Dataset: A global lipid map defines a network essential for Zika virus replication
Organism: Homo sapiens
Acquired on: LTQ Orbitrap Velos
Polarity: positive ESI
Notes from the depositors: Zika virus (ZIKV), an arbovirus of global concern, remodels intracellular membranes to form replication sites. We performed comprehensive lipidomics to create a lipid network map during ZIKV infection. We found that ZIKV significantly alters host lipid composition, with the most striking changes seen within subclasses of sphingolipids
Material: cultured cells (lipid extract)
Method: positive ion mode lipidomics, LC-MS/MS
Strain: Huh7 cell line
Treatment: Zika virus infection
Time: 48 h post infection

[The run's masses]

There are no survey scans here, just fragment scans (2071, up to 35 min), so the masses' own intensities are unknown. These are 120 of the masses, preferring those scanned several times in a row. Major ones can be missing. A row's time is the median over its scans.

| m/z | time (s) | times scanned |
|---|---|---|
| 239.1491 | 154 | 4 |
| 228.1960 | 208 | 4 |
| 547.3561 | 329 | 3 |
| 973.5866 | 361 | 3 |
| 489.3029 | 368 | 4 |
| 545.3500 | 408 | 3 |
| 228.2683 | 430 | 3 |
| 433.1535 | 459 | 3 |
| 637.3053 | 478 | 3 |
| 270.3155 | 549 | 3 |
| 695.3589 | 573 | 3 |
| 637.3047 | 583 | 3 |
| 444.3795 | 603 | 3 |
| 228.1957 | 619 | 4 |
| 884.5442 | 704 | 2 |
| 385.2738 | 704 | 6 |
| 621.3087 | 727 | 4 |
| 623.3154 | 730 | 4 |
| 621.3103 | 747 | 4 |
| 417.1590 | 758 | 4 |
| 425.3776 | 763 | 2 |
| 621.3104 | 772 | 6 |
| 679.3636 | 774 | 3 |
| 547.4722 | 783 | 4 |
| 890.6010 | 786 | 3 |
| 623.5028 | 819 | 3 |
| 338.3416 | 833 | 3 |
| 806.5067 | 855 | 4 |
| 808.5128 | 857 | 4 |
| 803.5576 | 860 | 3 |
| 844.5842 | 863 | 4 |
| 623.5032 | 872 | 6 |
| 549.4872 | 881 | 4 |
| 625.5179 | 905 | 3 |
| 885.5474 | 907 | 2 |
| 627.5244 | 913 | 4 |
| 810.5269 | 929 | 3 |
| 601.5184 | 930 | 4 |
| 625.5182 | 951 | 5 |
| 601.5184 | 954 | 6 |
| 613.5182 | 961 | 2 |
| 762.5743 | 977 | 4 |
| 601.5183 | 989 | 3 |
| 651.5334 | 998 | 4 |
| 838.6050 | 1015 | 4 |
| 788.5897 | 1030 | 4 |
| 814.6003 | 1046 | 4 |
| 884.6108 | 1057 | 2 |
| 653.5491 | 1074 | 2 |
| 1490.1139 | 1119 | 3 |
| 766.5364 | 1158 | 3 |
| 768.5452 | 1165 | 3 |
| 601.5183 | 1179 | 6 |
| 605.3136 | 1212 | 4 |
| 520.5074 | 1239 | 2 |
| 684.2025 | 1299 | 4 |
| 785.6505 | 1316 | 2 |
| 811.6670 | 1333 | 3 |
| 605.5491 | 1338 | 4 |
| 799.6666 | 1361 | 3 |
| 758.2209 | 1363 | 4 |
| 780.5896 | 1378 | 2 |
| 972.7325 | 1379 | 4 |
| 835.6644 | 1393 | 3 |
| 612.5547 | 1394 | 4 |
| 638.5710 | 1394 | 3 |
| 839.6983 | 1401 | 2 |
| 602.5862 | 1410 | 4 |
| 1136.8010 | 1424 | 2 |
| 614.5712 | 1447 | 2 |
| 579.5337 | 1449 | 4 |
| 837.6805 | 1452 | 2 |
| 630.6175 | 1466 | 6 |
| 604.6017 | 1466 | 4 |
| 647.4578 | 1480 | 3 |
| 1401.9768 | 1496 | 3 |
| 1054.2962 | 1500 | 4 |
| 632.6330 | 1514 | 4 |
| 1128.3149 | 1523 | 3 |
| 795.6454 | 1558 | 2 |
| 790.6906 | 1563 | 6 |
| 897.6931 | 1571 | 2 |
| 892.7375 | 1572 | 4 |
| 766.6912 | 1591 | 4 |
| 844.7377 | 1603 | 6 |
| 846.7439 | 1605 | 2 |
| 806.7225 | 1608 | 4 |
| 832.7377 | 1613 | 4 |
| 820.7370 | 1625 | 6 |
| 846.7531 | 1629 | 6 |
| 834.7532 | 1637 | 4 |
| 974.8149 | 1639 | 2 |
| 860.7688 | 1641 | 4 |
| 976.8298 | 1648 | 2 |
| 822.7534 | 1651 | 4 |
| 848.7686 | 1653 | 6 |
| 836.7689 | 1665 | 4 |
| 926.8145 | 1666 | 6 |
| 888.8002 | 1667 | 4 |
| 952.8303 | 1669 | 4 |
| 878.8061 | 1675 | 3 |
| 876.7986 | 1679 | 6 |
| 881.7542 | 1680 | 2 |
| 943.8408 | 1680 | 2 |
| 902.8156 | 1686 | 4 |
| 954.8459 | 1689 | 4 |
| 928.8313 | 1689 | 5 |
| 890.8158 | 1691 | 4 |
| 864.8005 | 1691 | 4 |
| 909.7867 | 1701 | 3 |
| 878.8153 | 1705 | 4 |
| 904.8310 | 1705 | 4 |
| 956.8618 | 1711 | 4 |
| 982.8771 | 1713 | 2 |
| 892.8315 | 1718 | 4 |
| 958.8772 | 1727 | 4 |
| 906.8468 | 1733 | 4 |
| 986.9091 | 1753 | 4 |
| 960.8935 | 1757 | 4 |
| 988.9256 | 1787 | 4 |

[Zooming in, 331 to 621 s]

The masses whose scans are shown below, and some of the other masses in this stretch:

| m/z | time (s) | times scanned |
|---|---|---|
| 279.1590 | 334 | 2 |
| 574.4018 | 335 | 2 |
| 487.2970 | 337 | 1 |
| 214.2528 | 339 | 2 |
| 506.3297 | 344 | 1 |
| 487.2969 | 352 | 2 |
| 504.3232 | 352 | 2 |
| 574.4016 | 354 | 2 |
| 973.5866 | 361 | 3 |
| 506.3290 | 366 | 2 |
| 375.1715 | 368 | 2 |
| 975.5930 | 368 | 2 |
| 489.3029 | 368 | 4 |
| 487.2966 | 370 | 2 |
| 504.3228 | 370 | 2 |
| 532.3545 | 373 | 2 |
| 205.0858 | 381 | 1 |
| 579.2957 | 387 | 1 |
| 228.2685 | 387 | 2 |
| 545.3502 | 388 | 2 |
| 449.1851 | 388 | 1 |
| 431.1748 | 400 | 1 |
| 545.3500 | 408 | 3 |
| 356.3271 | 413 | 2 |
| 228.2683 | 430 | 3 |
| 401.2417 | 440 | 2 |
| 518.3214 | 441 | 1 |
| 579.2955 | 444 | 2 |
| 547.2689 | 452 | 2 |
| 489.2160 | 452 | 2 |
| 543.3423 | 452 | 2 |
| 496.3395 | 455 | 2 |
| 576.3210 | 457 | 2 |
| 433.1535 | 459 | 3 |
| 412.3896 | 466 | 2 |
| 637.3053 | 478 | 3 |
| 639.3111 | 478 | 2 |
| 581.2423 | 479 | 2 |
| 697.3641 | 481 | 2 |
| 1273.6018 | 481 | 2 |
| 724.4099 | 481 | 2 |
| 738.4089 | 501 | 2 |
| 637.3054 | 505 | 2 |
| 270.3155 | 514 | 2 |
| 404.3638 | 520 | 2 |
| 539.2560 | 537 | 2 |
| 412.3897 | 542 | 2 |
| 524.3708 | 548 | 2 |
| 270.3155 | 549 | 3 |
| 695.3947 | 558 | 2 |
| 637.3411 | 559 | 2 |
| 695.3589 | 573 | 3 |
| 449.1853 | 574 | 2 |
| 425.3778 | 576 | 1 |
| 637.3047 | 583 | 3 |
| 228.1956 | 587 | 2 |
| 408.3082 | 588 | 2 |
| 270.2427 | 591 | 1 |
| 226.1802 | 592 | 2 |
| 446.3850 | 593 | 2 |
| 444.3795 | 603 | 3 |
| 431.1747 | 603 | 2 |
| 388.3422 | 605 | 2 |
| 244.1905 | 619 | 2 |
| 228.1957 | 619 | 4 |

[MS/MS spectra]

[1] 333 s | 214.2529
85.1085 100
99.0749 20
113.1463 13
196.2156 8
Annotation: Best ion formula, uncertain: C14H32N+. Much of the strong signal is not assigned to this ion.

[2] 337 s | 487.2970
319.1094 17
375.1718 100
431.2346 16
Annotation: Tentatively CC(C)(C)c1cc2c(c(C(C)(C)C)c1)OP(=O)(O)Oc1c(cc(C(C)(C)C)cc1C(C)(C)C)C2 (C29H43O4P, [M+H]+).
Chance of each structure for C29H43O4P [M+H]+:
  CC(C)(C)c1cc2c(c(C(C)(C)C)c1)OP(=O)(O)Oc1c(cc(C(C)(C)C)cc1C(C)(C)C)C2 (0.54)
  CC(C)(C)c1ccc2c(C(C)(C)C)c1Cc1c(C(C)(C)C)ccc(c1C(C)(C)C)OP(=O)(O)O2 (0.04)
  COP1(=O)Oc2c(cc(C(C)(C)C)cc2C(C)(C)C)-c2cc(C(C)(C)C)cc(C(C)(C)C)c2O1 (0.04)
  CC(C)(C)c1cc2c(c(C(C)(C)C)c1)Cc1c(cc(C(C)(C)C)cc1C(C)(C)C)OP(=O)(O)O2 (0.04)
  other (0.34)
Annotated peaks:
  319.1094 C17H20O4P+ loss of C12H24
  375.1718 C21H28O4P+ loss of C8H16
  431.2346 C25H36O4P+ loss of C4H8

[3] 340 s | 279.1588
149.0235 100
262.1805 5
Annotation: Ion C16H23O4+, likely [M+H]+ of C16H22O4; structure open.
Chance of each structure for C16H22O4 [M+H]+:
  Dibutyl phthalate, CCCCOC(=O)c1ccccc1C(=O)OCCCC (0.29)
  Diisobutyl phthalate, CC(C)COC(=O)c1ccccc1C(=O)OCC(C)C (0.07)
  MEHP, CCCCC(CC)COC(=O)c1ccccc1C(=O)O (0.05)
  Octyl hydrogen phthalate, CCCCCCCCOC(=O)c1ccccc1C(=O)O (0.05)
  other (0.54)
Annotated peaks:
  149.0235 C8H5O3+ loss of C8H18O

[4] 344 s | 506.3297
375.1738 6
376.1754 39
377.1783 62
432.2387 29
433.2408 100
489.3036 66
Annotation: Neutral losses: NH3 to 489.3036. Ranked ion formulas (unconfirmed): C29H48NO4S+ 0.31. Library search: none.

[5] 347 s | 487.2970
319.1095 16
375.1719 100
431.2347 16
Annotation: Tentatively CC(C)(C)c1cc2c(c(C(C)(C)C)c1)OP(=O)(O)Oc1c(cc(C(C)(C)C)cc1C(C)(C)C)C2 (C29H43O4P, [M+H]+).
Chance of each structure for C29H43O4P [M+H]+:
  CC(C)(C)c1cc2c(c(C(C)(C)C)c1)OP(=O)(O)Oc1c(cc(C(C)(C)C)cc1C(C)(C)C)C2 (0.53)
  CC(C)(C)c1ccc2c(C(C)(C)C)c1Cc1c(C(C)(C)C)ccc(c1C(C)(C)C)OP(=O)(O)O2 (0.04)
  COP1(=O)Oc2c(cc(C(C)(C)C)cc2C(C)(C)C)-c2cc(C(C)(C)C)cc(C(C)(C)C)c2O1 (0.04)
  CC(C)(C)c1cc2c(c(C(C)(C)C)c1)Cc1c(cc(C(C)(C)C)cc1C(C)(C)C)OP(=O)(O)O2 (0.04)
  other (0.35)
Annotated peaks:
  319.1095 C17H20O4P+ loss of C12H24
  375.1719 C21H28O4P+ loss of C8H16
  431.2347 C25H36O4P+ loss of C4H8

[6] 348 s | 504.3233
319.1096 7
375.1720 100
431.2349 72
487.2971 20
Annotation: Best ion formula, uncertain: C29H47NO4P+.
Chance of each structure for C29H43O4P [M+NH4]+:
  CC(C)(C)c1cc2c(c(C(C)(C)C)c1)OP(=O)(O)Oc1c(cc(C(C)(C)C)cc1C(C)(C)C)C2 (0.47)
  other (0.53)
Annotated peaks:
  319.1096 C17H20O4P+ loss of C12H27N
  375.1720 C21H28O4P+ loss of C8H19N
  431.2349 C25H36O4P+ loss of C4H11N
  487.2971 C29H44O4P+ loss of NH3

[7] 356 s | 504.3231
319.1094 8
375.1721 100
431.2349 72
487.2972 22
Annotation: Best ion formula, uncertain: C29H47NO4P+.
Chance of each structure for C29H43O4P [M+NH4]+:
  CC(C)(C)c1cc2c(c(C(C)(C)C)c1)OP(=O)(O)Oc1c(cc(C(C)(C)C)cc1C(C)(C)C)C2 (0.47)
  other (0.53)
Annotated peaks:
  319.1094 C17H20O4P+ loss of C12H27N
  375.1721 C21H28O4P+ loss of C8H19N
  431.2349 C25H36O4P+ loss of C4H11N
  487.2972 C29H44O4P+ loss of NH3

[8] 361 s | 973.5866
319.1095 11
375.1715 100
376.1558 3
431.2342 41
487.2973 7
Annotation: Best ion formula, uncertain: C58H87O8P2+.
Annotated peaks:
  319.1095 C17H20O4P+
  375.1715 C21H28O4P+
  431.2342 C25H36O4P+
  487.2973 C29H44O4P+

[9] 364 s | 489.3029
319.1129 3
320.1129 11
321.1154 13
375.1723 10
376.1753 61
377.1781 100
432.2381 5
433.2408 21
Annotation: Best ion formula, uncertain: C29H44O4P+. The selected precursor is its M+2 isotope peak.

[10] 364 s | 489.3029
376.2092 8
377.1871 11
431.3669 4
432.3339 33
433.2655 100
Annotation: Ion C29H44O4P+, likely [M+H]+ of C29H43O4P; structure open. The selected precursor is its M+2 isotope peak.

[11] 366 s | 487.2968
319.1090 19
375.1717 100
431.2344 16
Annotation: Tentatively CC(C)(C)c1cc2c(c(C(C)(C)C)c1)OP(=O)(O)Oc1c(cc(C(C)(C)C)cc1C(C)(C)C)C2 (C29H43O4P, [M+H]+).
Chance of each structure for C29H43O4P [M+H]+:
  CC(C)(C)c1cc2c(c(C(C)(C)C)c1)OP(=O)(O)Oc1c(cc(C(C)(C)C)cc1C(C)(C)C)C2 (0.54)
  CC(C)(C)c1ccc2c(C(C)(C)C)c1Cc1c(C(C)(C)C)ccc(c1C(C)(C)C)OP(=O)(O)O2 (0.04)
  COP1(=O)Oc2c(cc(C(C)(C)C)cc2C(C)(C)C)-c2cc(C(C)(C)C)cc(C(C)(C)C)c2O1 (0.04)
  CC(C)(C)c1cc2c(c(C(C)(C)C)c1)Cc1c(cc(C(C)(C)C)cc1C(C)(C)C)OP(=O)(O)O2 (0.04)
  other (0.34)
Annotated peaks:
  319.1090 C17H20O4P+ loss of C12H24
  375.1717 C21H28O4P+ loss of C8H16
  431.2344 C25H36O4P+ loss of C4H8

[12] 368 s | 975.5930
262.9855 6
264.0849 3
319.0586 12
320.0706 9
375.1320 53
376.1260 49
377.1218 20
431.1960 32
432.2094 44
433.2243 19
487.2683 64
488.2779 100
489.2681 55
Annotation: Best ion formula, uncertain: C58H87O8P2+. The selected precursor is its M+2 isotope peak.

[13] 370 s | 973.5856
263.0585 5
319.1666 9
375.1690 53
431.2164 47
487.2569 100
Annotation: Best ion formula, uncertain: C58H87O8P2+. This scan alone may not settle the call.
Annotated peaks:
  319.1666 C15H28O5P+
  375.1690 C14H33O7P2+
  487.2569 C21H45O8P2+

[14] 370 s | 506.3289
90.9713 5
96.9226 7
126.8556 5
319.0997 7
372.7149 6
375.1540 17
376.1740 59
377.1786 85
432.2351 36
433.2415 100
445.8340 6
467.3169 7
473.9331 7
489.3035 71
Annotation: Neutral losses: NH3 to 489.3035. No formula scored well. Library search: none.

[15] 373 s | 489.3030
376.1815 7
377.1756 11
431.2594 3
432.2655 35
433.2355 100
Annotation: Best ion formula, uncertain: C29H44O4P+. The selected precursor is its M+2 isotope peak.

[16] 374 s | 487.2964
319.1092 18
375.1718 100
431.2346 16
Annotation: Tentatively CC(C)(C)c1cc2c(c(C(C)(C)C)c1)OP(=O)(O)Oc1c(cc(C(C)(C)C)cc1C(C)(C)C)C2 (C29H43O4P, [M+H]+). Class: Organic phosphoric acids and derivatives.
Chance of each structure for C29H43O4P [M+H]+:
  CC(C)(C)c1cc2c(c(C(C)(C)C)c1)OP(=O)(O)Oc1c(cc(C(C)(C)C)cc1C(C)(C)C)C2 (0.53)
  CC(C)(C)c1ccc2c(C(C)(C)C)c1Cc1c(C(C)(C)C)ccc(c1C(C)(C)C)OP(=O)(O)O2 (0.04)
  COP1(=O)Oc2c(cc(C(C)(C)C)cc2C(C)(C)C)-c2cc(C(C)(C)C)cc(C(C)(C)C)c2O1 (0.04)
  CC(C)(C)c1cc2c(c(C(C)(C)C)c1)Cc1c(cc(C(C)(C)C)cc1C(C)(C)C)OP(=O)(O)O2 (0.04)
  other (0.35)
Annotated peaks:
  319.1092 C17H20O4P+ loss of C12H24
  375.1718 C21H28O4P+ loss of C8H16
  431.2346 C25H36O4P+ loss of C4H8

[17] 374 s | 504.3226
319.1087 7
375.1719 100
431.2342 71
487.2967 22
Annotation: Best ion formula, uncertain: C29H47NO4P+.
Chance of each structure for C29H43O4P [M+NH4]+:
  CC(C)(C)c1cc2c(c(C(C)(C)C)c1)OP(=O)(O)Oc1c(cc(C(C)(C)C)cc1C(C)(C)C)C2 (0.47)
  other (0.53)
Annotated peaks:
  319.1087 C17H20O4P+ loss of C12H27N
  375.1719 C21H28O4P+ loss of C8H19N
  431.2342 C25H36O4P+ loss of C4H11N
  487.2967 C29H44O4P+ loss of NH3

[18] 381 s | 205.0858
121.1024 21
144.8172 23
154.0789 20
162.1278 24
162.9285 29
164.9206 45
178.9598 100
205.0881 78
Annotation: Reads as inorganic or metal-containing ion.

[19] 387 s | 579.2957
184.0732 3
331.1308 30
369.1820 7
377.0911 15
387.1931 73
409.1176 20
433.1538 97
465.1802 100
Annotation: Ranked ion formulas (unconfirmed): C35H39N4O4+ 0.13. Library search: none.

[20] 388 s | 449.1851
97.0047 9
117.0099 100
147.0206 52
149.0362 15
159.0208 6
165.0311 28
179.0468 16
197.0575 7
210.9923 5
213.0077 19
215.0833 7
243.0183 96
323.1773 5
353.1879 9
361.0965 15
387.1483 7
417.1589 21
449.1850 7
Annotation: Best ion formula, uncertain: C20H35O7P2+.
Annotated peaks:
  97.0047 CH6O3P+
  147.0206 C5H8O3P+
  149.0362 C5H10O3P+
  159.0208 C6H8O3P+
  165.0311 C5H10O4P+
  179.0468 C6H12O4P+
  210.9923 C5H9O5P2+
  213.0077 C5H11O5P2+
  215.0833 C10H16O3P+
  243.0183 C6H13O6P2+
  323.1773 C18H28O3P+ loss of C2H7O4P
  353.1879 C19H30O4P+ loss of CH5O3P
  361.0965 C15H23O6P2+ loss of C5H12O
  387.1483 C18H29O5P2+ loss of C2H6O2
  417.1589 C19H31O6P2+ loss of CH4O
  449.1850 precursor

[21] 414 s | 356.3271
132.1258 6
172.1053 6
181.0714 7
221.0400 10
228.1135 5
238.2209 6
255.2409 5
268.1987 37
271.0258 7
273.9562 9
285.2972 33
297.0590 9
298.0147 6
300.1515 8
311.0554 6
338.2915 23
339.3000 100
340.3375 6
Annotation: Best ion formula, uncertain: C20H42N3O2+.
Annotated peaks:
  339.3000 C20H39N2O2+ loss of NH3

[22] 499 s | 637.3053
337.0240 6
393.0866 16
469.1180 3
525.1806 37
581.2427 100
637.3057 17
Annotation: Neutral losses: C4H8 to 581.2427. Ranked ion formulas (unconfirmed): C29H49O15+ 0.89. Top candidate: [M+H]+ of C29H48O15. Assuming C29H49O15+: fragment formulas: 581.2427 C25H41O15+, 525.1806 C21H33O15+, 393.0866 C11H21O15+. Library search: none.

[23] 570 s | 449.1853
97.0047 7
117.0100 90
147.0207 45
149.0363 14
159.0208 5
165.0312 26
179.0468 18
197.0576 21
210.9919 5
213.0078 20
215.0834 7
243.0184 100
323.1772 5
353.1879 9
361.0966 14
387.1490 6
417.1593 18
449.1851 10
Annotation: Best ion formula, uncertain: C20H35O7P2+.
Annotated peaks:
  97.0047 CH6O3P+
  147.0207 C5H8O3P+
  149.0363 C5H10O3P+
  159.0208 C6H8O3P+
  165.0312 C5H10O4P+
  179.0468 C6H12O4P+
  210.9919 C5H9O5P2+
  213.0078 C5H11O5P2+
  215.0834 C10H16O3P+
  243.0184 C6H13O6P2+
  323.1772 C18H28O3P+ loss of C2H7O4P
  353.1879 C19H30O4P+ loss of CH5O3P
  361.0966 C15H23O6P2+ loss of C5H12O
  387.1490 C18H29O5P2+ loss of C2H6O2
  417.1593 C19H31O6P2+ loss of CH4O
  449.1851 precursor

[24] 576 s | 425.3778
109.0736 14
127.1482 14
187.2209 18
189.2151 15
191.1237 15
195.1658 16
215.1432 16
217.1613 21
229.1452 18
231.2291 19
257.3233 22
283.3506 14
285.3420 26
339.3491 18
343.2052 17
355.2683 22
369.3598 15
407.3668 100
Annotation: Neutral losses: H2O to 407.3668. Small ions: 127.1482 C9H19+. Ranked ion formulas (unconfirmed): C30H49O+ 0.38. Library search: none.

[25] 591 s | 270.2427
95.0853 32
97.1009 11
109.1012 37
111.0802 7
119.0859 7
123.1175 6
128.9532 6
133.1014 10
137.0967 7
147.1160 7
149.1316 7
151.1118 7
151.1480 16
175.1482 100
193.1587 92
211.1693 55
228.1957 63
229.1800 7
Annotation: Ion formula C16H32NO2+; adduct and structure open.
Annotated peaks:
  95.0853 C7H11+ loss of C9H21NO2
  97.1009 C7H13+ loss of C9H19NO2
  109.1012 C8H13+ loss of C8H19NO2
  111.0802 C7H11O+ loss of C9H21NO
  119.0859 C9H11+
  123.1175 C9H15+ loss of C7H17NO2
  133.1014 C10H13+
  137.0967 C9H13O+
  147.1160 C11H15+
  151.1480 C11H19+ loss of C5H13NO2
  175.1482 C13H19+
  193.1587 C13H21O+
  211.1693 C13H23O2+ loss of C3H9N
  228.1957 C13H26NO2+ loss of C3H6

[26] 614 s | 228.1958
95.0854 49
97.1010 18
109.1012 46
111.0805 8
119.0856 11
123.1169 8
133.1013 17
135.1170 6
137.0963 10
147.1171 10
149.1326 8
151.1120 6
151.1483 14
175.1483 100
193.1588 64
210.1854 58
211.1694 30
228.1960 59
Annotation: Ion formula C13H26NO2+; adduct and structure open.
Annotated peaks:
  95.0854 C7H11+ loss of C6H15NO2
  97.1010 C7H13+ loss of C6H13NO2
  109.1012 C8H13+ loss of C5H13NO2
  111.0805 C7H11O+ loss of C6H15NO
  119.0856 C9H11+
  123.1169 C9H15+ loss of C4H11NO2
  133.1013 C10H13+
  135.1170 C10H15+
  147.1171 C11H15+
  149.1326 C11H17+
  151.1120 C10H15O+
  151.1483 C11H19+ loss of C2H7NO2
  175.1483 C13H19+ loss of 2 H2O + NH3
  193.1588 C13H21O+ loss of H2O + NH3
  210.1854 C13H24NO+ loss of H2O
  211.1694 C13H23O2+ loss of NH3
  228.1960 precursor

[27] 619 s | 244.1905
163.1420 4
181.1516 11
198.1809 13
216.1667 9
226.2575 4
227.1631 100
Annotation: Ion formula C13H26NO3+; adduct and structure open.

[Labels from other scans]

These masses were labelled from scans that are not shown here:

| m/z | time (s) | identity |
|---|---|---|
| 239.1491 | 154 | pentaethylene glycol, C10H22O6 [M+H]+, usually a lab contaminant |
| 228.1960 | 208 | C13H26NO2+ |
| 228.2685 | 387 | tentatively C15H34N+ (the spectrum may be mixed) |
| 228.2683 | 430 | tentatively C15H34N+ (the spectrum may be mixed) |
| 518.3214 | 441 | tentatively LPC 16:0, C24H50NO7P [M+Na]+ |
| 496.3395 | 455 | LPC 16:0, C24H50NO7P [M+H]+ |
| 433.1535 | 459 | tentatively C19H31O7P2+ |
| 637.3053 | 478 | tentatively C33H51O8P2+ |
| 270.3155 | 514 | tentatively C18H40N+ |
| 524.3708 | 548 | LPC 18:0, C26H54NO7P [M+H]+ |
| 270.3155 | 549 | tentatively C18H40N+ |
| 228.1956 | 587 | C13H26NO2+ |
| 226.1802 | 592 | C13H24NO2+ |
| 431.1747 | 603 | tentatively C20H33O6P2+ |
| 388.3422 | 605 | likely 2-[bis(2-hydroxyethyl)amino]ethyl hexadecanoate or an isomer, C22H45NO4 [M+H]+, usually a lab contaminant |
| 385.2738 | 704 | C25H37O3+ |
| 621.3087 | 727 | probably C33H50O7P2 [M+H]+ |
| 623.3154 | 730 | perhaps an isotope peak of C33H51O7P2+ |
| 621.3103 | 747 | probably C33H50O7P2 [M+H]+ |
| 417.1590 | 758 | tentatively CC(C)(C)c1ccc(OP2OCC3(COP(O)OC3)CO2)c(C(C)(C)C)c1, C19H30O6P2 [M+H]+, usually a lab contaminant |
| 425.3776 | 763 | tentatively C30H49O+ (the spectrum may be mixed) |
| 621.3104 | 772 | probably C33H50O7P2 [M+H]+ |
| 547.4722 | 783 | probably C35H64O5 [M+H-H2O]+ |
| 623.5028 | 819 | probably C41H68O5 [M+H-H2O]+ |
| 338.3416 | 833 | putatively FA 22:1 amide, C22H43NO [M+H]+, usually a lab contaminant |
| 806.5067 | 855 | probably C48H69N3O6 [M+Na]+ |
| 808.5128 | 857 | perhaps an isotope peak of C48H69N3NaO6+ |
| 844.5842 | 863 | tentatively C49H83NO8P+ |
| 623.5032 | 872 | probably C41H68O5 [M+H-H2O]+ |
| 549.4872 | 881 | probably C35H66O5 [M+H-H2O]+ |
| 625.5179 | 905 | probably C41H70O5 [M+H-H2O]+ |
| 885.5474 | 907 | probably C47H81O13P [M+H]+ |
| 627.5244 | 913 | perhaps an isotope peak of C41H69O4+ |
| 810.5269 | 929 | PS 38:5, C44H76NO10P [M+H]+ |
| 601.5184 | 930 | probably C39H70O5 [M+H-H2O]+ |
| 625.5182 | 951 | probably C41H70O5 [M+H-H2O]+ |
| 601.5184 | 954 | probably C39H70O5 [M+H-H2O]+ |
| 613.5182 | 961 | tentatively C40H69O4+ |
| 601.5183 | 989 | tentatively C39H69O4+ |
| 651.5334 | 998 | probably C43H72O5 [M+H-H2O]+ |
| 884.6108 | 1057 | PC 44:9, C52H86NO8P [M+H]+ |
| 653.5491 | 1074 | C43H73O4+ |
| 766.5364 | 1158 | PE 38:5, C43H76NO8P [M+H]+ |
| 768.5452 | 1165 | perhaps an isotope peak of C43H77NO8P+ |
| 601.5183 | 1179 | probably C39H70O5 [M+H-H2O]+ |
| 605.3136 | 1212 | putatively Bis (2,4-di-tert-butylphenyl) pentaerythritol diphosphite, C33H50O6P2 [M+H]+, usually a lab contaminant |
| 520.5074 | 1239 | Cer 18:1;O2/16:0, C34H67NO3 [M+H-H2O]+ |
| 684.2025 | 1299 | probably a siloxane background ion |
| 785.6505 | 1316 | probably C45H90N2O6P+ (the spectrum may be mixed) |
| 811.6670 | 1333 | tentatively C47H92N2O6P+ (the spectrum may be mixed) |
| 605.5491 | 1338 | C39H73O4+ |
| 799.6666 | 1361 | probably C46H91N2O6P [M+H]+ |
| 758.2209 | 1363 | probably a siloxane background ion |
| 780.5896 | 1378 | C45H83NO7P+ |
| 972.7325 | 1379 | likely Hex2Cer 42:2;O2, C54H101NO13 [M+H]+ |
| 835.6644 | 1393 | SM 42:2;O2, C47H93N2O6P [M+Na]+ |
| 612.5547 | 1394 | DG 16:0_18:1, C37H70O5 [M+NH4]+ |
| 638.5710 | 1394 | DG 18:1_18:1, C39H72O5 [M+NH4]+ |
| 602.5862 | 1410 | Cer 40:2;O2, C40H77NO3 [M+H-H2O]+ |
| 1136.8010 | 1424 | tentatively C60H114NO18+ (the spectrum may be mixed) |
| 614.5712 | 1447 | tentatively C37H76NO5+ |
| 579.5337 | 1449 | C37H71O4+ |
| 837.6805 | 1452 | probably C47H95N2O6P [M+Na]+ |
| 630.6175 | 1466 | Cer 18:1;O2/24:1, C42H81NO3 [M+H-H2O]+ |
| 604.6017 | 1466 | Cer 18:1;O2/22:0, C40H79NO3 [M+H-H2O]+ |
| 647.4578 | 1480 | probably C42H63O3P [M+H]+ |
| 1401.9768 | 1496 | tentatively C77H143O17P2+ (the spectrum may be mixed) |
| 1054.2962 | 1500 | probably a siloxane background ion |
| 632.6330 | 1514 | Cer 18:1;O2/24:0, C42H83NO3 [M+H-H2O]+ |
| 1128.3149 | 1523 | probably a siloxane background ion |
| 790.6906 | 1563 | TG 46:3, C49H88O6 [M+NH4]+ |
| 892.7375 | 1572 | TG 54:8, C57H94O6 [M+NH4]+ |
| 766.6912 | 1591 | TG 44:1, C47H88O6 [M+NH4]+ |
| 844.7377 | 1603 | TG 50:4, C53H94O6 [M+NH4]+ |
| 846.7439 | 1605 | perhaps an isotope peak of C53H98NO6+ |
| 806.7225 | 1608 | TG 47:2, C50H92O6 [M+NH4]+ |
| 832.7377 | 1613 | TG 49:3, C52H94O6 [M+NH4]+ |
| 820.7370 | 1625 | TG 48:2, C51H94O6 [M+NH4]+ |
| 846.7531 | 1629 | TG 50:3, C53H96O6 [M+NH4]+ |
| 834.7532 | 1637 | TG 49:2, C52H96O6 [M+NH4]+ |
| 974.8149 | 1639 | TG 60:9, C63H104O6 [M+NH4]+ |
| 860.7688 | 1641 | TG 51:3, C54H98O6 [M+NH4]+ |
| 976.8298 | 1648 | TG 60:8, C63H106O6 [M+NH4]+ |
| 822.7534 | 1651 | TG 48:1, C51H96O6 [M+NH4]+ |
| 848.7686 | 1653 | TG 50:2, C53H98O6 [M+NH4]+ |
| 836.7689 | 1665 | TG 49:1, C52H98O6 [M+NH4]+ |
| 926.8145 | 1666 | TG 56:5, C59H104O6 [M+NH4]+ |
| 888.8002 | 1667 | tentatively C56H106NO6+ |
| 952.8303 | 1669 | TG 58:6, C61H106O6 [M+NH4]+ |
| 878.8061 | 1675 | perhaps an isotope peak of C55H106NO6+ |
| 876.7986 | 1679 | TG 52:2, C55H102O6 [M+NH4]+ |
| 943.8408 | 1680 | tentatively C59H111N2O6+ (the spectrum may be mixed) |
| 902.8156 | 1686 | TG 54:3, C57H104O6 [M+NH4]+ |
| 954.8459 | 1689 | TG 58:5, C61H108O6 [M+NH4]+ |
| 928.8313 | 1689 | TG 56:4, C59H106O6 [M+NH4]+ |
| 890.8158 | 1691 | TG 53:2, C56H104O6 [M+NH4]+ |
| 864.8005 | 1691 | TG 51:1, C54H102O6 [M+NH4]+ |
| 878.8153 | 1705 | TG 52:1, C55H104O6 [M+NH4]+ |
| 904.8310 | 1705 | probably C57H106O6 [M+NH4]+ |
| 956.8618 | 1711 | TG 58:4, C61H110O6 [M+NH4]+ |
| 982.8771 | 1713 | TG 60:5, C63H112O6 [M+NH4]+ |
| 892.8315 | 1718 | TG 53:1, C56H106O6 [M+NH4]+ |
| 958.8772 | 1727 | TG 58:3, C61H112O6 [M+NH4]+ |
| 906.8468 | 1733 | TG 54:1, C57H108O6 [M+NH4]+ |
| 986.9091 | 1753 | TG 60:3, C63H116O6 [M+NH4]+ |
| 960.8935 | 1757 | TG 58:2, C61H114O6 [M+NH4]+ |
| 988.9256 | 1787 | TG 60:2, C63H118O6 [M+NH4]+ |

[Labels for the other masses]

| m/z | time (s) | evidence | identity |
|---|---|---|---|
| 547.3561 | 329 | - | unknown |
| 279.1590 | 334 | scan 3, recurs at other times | probably C16H22O4 [M+H]+ (perhaps background, or a peak's tail) |
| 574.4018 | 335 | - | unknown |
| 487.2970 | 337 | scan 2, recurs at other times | tentatively CC(C)(C)c1cc2c(c(C(C)(C)C)c1)OP(=O)(O)Oc1c(cc(C(C)(C)C)cc1C(C)(C)C)C2, C29H43O4P [M+H]+, usually a lab contaminant (perhaps background, or a peak's tail) |
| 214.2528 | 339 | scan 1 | tentatively C14H32N+ (the spectrum may be mixed) |
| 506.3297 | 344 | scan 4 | unknown |
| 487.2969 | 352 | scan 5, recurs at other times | tentatively CC(C)(C)c1cc2c(c(C(C)(C)C)c1)OP(=O)(O)Oc1c(cc(C(C)(C)C)cc1C(C)(C)C)C2, C29H43O4P [M+H]+, usually a lab contaminant (perhaps background, or a peak's tail) |
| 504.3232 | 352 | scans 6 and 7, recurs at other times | tentatively C29H47NO4P+ (perhaps background, or a peak's tail) |
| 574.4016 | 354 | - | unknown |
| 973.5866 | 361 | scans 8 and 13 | tentatively C58H87O8P2+ |
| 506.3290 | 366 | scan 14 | unknown |
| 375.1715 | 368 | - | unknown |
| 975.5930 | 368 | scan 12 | perhaps an isotope peak of C58H87O8P2+ |
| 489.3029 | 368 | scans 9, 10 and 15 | perhaps an isotope peak of C29H44O4P+ |
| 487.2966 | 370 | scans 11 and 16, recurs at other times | tentatively CC(C)(C)c1cc2c(c(C(C)(C)C)c1)OP(=O)(O)Oc1c(cc(C(C)(C)C)cc1C(C)(C)C)C2, C29H43O4P [M+H]+, usually a lab contaminant (perhaps background, or a peak's tail) |
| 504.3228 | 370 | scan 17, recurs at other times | tentatively C29H47NO4P+ (perhaps background, or a peak's tail) |
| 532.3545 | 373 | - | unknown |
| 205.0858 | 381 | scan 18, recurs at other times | probably an inorganic or metal-containing ion (perhaps background, or a peak's tail) |
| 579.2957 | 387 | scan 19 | unknown |
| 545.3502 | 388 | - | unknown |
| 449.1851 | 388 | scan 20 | tentatively C20H35O7P2+ |
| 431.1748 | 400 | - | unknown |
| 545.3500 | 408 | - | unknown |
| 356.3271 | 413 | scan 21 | tentatively C20H42N3O2+ |
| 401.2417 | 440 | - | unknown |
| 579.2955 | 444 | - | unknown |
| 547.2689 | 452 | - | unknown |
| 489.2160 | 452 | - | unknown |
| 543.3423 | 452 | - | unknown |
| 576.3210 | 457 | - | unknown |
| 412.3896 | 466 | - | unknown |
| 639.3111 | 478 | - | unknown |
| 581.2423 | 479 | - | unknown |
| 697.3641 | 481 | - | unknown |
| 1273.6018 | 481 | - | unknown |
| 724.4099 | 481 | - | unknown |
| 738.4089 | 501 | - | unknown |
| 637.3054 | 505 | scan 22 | unknown |
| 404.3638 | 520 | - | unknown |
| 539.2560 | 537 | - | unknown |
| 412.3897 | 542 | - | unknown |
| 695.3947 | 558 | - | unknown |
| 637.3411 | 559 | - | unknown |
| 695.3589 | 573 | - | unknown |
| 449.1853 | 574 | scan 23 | tentatively C20H35O7P2+ |
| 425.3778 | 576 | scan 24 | unknown |
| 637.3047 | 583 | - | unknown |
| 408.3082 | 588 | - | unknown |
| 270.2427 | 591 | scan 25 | C16H32NO2+ |
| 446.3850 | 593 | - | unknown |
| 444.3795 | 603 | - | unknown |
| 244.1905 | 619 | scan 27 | probably C13H26NO3+ |
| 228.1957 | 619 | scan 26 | C13H26NO2+ |
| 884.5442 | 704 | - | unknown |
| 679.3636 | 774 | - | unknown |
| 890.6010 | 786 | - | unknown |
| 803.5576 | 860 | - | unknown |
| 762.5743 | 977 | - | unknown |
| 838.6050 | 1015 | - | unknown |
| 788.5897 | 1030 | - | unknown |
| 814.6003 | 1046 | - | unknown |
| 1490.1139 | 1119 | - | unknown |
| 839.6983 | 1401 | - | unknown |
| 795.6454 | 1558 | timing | probably [M+Na]+ of the molecule that gives 790.6906 (TG 46:3) |
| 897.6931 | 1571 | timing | probably [M+Na]+ of the molecule that gives 892.7375 (TG 54:8) |
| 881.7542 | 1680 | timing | probably [M+Na]+ of the molecule that gives 876.7986 (TG 52:2) |
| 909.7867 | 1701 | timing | probably [M+Na]+ of the molecule that gives 904.8310 (C57H106O6) |

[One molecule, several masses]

- At 1563 s, 2 masses probably come from one molecule, TG 46:3 (C49H88O6): 790.6906 [M+NH4]+ and 795.6454 [M+Na]+.
- At 1572 s, 2 masses probably come from one molecule, TG 54:8 (C57H94O6): 892.7375 [M+NH4]+ and 897.6931 [M+Na]+.
- At 1679 s, 2 masses probably come from one molecule, TG 52:2 (C55H102O6): 876.7986 [M+NH4]+ and 881.7542 [M+Na]+.
- At 1705 s, 2 masses probably come from one molecule, C57H106O6: 904.8310 [M+NH4]+ and 909.7867 [M+Na]+.